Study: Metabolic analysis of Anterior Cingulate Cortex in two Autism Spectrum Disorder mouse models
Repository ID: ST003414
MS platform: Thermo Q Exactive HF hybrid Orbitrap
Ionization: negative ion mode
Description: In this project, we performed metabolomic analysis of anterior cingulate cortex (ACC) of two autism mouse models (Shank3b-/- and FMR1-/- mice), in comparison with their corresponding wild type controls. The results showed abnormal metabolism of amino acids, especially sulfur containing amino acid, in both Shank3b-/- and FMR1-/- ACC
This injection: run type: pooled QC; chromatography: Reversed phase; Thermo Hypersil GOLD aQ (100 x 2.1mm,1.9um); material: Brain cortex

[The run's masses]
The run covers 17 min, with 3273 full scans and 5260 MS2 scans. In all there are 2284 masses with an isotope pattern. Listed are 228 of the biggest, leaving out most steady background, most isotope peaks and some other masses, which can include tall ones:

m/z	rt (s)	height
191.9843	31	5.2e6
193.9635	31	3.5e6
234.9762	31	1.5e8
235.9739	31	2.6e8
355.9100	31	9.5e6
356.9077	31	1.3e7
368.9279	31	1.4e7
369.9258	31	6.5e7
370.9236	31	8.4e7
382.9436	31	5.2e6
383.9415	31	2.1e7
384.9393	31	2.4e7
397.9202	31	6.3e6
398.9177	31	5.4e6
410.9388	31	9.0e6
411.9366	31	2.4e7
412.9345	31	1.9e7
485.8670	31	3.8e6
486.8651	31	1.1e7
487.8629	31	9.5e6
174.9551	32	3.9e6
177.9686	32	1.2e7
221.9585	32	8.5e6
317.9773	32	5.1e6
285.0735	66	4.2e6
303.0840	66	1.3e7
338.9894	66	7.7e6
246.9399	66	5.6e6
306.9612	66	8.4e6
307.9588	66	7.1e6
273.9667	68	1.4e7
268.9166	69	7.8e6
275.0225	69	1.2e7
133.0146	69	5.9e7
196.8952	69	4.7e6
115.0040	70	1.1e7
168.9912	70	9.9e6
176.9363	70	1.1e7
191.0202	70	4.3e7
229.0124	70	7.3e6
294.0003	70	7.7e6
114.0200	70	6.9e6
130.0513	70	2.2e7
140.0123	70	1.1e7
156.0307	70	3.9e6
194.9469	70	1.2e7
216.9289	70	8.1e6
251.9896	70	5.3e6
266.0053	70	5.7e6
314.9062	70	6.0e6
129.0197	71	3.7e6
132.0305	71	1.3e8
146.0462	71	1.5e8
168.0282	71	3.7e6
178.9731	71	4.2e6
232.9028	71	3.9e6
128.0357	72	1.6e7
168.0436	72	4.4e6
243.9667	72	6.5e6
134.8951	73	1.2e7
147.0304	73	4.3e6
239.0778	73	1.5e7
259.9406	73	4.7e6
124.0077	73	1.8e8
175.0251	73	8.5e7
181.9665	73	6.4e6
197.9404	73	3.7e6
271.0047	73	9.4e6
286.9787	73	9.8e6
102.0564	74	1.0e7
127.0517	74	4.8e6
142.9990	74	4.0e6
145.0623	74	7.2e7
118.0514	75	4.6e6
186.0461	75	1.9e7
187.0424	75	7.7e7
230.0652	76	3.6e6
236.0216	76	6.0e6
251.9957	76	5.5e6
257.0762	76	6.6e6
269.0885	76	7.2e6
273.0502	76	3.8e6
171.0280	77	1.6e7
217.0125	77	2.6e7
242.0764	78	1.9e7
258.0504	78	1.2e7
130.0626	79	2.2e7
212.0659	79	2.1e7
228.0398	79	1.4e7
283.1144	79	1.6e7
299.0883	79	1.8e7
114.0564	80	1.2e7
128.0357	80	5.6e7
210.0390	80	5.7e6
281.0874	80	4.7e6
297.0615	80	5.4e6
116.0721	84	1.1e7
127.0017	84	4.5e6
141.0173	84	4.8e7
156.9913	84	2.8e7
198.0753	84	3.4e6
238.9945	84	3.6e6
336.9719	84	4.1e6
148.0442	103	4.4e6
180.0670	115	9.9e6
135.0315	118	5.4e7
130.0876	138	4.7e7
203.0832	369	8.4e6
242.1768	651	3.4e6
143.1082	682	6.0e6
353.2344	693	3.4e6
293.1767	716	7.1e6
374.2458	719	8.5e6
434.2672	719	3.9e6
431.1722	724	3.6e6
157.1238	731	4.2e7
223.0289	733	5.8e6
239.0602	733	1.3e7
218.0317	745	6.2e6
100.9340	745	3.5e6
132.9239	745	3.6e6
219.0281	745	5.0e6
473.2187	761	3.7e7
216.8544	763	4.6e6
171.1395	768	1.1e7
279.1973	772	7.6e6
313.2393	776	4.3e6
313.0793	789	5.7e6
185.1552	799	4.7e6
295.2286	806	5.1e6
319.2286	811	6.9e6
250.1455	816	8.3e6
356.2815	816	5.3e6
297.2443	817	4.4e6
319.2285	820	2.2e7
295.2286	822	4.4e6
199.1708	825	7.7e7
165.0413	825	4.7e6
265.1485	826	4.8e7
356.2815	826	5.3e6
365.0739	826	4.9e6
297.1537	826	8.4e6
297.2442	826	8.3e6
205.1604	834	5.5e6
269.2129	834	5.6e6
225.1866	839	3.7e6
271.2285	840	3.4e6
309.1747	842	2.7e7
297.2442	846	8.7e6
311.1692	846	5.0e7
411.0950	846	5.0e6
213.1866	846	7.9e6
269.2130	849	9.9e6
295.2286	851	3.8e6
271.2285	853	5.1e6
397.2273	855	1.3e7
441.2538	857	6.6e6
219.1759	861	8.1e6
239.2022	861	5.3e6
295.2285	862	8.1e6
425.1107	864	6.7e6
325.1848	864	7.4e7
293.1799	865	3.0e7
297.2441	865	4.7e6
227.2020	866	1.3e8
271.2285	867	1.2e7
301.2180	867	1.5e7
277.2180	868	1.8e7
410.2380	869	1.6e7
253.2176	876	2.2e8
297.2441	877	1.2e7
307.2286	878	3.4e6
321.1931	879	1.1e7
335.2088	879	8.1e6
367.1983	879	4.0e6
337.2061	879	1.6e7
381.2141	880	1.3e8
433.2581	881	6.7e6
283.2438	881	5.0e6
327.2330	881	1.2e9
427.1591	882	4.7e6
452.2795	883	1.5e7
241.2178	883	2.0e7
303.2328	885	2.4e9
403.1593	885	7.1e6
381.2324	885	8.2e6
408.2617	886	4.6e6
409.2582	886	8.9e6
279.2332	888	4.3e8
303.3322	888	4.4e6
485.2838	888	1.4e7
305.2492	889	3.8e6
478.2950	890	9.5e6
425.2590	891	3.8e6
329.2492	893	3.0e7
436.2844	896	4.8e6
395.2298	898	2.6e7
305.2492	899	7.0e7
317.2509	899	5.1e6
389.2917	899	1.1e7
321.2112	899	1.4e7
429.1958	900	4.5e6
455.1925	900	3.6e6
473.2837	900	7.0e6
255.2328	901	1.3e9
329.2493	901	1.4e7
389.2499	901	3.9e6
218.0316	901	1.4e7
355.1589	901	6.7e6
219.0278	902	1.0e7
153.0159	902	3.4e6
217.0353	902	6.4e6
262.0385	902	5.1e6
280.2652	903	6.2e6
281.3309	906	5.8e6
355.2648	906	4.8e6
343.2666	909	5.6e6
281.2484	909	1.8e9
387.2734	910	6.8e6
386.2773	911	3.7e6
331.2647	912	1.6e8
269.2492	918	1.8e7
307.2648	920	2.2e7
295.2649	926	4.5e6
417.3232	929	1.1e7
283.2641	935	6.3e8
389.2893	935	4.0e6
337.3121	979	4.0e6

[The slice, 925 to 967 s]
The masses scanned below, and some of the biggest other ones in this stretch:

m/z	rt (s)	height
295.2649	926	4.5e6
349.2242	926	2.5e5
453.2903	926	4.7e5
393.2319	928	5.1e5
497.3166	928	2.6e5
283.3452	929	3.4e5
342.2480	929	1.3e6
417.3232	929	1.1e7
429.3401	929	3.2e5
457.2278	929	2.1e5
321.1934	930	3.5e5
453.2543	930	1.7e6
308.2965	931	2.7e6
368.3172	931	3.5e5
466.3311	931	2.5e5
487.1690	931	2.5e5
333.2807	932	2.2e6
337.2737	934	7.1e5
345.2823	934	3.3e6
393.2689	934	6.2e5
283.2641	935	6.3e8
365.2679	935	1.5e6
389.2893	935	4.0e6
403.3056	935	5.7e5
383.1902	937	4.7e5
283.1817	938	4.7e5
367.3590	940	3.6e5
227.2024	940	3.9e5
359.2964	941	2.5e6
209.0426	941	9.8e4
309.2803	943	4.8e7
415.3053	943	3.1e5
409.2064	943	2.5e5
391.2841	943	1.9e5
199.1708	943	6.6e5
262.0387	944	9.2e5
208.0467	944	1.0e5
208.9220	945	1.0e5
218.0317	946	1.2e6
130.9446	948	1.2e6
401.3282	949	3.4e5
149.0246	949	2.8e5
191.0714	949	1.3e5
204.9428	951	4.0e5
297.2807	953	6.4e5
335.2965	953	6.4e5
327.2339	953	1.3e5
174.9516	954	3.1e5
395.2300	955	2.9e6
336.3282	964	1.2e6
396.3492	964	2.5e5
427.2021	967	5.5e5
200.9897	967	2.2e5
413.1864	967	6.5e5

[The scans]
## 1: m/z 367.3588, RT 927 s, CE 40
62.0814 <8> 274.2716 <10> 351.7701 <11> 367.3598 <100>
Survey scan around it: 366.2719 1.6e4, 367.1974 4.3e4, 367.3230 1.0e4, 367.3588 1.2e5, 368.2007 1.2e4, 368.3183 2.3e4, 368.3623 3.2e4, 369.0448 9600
Tentative composition C24H47O2-.

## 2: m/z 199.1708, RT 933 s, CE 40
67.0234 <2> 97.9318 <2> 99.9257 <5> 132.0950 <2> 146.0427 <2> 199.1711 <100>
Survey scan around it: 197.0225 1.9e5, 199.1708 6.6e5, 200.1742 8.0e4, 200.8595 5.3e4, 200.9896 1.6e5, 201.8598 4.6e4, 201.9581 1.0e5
Tentative composition C12H23O2-.

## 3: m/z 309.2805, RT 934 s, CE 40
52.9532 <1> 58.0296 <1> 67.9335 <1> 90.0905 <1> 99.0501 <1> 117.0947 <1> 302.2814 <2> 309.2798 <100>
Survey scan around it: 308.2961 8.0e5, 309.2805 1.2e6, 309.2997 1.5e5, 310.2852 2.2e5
Likely formula C20H38O2 ([M-H]-, ion C20H37O2-).

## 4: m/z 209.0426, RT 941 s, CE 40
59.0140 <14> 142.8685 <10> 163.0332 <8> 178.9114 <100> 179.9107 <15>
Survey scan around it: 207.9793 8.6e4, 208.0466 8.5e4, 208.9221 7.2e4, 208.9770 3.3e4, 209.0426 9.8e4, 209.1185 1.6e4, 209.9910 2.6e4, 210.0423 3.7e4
Likely inorganic or metal-containing ion. The spectrum may be mixed.

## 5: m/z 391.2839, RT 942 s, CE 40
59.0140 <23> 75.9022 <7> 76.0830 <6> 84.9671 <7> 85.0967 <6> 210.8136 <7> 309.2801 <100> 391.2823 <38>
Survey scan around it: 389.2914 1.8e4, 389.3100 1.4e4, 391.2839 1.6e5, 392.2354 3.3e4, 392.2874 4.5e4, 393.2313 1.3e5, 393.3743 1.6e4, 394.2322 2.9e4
Appears at about the same time as scan 3, and together they fit one molecule, C20H38O2, as [M-H]- there and [M-H+CH3COONa]- here. So this ion is probably C22H40NaO4-.

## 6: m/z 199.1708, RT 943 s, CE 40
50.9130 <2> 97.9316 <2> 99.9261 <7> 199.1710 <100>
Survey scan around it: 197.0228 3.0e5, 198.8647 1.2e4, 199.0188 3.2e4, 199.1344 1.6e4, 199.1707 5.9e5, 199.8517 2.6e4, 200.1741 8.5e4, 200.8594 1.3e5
The ion is C12H23O2-.

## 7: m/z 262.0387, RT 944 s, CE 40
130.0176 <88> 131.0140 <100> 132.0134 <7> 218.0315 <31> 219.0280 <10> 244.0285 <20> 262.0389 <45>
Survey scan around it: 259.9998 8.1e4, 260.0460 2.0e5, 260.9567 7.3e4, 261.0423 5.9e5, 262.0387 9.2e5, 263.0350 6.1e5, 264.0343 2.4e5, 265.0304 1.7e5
Likely metal adduct ion.

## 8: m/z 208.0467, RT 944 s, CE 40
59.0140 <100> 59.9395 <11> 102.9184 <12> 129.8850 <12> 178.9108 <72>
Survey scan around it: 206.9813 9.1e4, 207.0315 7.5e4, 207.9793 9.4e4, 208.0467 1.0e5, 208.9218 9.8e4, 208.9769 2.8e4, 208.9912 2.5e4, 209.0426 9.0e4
Tentative composition C6H10NO7-. Much of the strong signal is not assigned to this ion. The spectrum may be mixed.

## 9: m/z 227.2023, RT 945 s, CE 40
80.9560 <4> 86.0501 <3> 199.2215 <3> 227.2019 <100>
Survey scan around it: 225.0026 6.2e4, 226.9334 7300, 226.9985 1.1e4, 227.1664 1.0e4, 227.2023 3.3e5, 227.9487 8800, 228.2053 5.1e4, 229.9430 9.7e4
The ion is C14H27O2-.

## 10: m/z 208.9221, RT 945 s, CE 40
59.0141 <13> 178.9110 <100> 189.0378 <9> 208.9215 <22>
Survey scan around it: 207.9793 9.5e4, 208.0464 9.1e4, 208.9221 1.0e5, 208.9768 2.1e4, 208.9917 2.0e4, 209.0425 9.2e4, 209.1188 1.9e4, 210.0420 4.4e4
Likely inorganic or metal-containing ion. This scan alone may not settle the call. The spectrum may be mixed.

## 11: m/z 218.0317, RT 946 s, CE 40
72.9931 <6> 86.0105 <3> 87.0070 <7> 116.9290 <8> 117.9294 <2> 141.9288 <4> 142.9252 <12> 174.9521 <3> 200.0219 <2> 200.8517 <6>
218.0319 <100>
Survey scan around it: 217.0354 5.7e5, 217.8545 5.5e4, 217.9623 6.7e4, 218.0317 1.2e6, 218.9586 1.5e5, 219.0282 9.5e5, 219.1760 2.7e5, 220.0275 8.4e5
Likely inorganic or metal-containing ion. This scan alone may not settle the call.

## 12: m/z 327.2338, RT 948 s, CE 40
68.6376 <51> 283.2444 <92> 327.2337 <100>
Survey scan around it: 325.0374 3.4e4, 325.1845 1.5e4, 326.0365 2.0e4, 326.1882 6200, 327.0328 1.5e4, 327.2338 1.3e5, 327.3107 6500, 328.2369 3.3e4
Mass differences fit CO2 to 283.2444. Likely formula C22H32O2 ([M-H]-, ion C22H31O2-). This scan alone may not settle the call.

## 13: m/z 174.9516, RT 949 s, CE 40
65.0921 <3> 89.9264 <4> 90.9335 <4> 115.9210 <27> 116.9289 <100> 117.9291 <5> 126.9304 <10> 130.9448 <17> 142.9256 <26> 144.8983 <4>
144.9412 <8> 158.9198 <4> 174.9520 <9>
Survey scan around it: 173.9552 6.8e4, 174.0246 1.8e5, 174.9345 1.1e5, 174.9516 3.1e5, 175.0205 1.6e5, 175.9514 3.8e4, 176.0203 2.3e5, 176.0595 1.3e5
Likely inorganic or metal-containing ion. The spectrum may be mixed.

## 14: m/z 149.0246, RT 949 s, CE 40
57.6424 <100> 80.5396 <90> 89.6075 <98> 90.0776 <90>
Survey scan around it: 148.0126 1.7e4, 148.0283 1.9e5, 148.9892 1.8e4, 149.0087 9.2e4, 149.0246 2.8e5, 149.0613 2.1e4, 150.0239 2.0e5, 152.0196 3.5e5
Tentative composition C8H5O3-. This scan alone may not settle the call.

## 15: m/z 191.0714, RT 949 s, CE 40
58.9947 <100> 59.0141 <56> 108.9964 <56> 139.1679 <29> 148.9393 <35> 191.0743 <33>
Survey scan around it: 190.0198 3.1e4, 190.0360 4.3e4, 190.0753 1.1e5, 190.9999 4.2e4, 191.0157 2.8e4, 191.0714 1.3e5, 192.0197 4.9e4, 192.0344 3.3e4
Tentative composition C11H11O3-. This scan alone may not settle the call. Much of the strong signal is not assigned to this ion. The spectrum may be mixed.

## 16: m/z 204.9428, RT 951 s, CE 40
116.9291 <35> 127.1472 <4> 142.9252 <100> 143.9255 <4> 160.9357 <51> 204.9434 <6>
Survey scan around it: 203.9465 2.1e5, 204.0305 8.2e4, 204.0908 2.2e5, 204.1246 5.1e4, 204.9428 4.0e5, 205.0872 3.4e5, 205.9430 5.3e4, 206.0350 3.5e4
Likely inorganic or metal-containing ion. The spectrum may be mixed.

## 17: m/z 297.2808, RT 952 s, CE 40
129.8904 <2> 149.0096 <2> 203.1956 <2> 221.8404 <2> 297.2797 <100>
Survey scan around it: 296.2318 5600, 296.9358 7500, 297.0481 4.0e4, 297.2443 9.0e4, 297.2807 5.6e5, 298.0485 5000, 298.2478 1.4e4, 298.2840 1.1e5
The ion is C19H37O2-.

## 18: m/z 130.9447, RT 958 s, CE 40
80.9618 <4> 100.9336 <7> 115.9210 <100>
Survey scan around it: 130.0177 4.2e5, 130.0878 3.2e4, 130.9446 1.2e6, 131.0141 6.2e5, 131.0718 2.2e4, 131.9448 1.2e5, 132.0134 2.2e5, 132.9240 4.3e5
Likely inorganic or metal-containing ion. This scan alone may not settle the call.

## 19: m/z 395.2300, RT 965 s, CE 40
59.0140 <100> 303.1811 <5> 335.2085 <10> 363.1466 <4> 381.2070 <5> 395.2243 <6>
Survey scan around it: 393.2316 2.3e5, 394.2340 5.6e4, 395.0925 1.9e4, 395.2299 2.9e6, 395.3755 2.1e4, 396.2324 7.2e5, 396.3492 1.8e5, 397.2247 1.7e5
Ranked ion formulas (unconfirmed): C18H35O9-, score 0.87. If C18H35O9-: fragments: 335.2085 C16H31O7-, 303.1811 C15H27O6-, 59.0140 C2H3O2-. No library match.

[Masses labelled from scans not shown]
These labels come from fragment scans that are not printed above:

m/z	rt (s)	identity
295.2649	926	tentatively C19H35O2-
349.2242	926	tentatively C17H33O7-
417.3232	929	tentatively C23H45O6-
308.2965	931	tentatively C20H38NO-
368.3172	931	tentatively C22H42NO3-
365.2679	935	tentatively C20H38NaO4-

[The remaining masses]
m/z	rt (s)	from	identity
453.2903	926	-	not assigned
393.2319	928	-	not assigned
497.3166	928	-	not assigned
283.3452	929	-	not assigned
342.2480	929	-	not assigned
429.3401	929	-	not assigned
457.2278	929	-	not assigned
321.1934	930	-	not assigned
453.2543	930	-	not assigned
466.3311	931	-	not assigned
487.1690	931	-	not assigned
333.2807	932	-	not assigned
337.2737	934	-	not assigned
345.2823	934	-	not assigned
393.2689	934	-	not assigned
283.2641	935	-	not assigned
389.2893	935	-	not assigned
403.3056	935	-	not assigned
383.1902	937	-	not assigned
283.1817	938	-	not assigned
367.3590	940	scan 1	tentatively C24H47O2-
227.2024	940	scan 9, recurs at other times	probably C14H27O2- (perhaps background, or a peak's tail)
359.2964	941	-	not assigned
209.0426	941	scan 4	probably an inorganic or metal-containing ion
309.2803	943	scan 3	probably C20H38O2 [M-H]-
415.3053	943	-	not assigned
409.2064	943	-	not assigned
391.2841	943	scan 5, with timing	probably [M-H+CH3COONa]- of the molecule that gives 309.2803 (C20H38O2)
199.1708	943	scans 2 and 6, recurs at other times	tentatively C12H23O2- (perhaps background, or a peak's tail)
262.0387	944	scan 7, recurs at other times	probably a metal adduct ion (perhaps background, or a peak's tail)
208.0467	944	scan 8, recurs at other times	tentatively C6H10NO7- (the spectrum may be mixed) (perhaps background, or a peak's tail)
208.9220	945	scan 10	probably an inorganic or metal-containing ion
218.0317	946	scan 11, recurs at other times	probably an inorganic or metal-containing ion (perhaps background, or a peak's tail)
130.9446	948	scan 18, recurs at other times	probably an inorganic or metal-containing ion (perhaps background, or a peak's tail)
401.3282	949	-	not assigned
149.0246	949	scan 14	tentatively C8H5O3-
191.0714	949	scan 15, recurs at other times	tentatively C11H11O3- (the spectrum may be mixed) (perhaps background, or a peak's tail)
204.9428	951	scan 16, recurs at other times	probably an inorganic or metal-containing ion (perhaps background, or a peak's tail)
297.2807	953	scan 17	probably C19H37O2-
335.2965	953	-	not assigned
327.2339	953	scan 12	probably C22H32O2 [M-H]-
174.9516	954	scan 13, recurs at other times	probably an inorganic or metal-containing ion (perhaps background, or a peak's tail)
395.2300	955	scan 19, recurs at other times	not assigned (perhaps background, or a peak's tail)
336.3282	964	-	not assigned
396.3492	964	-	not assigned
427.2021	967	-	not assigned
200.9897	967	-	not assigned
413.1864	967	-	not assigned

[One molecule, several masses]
- At 943 s, 2 masses probably come from one molecule, C20H38O2: 309.2803 [M-H]- and 391.2841 [M-H+CH3COONa]-.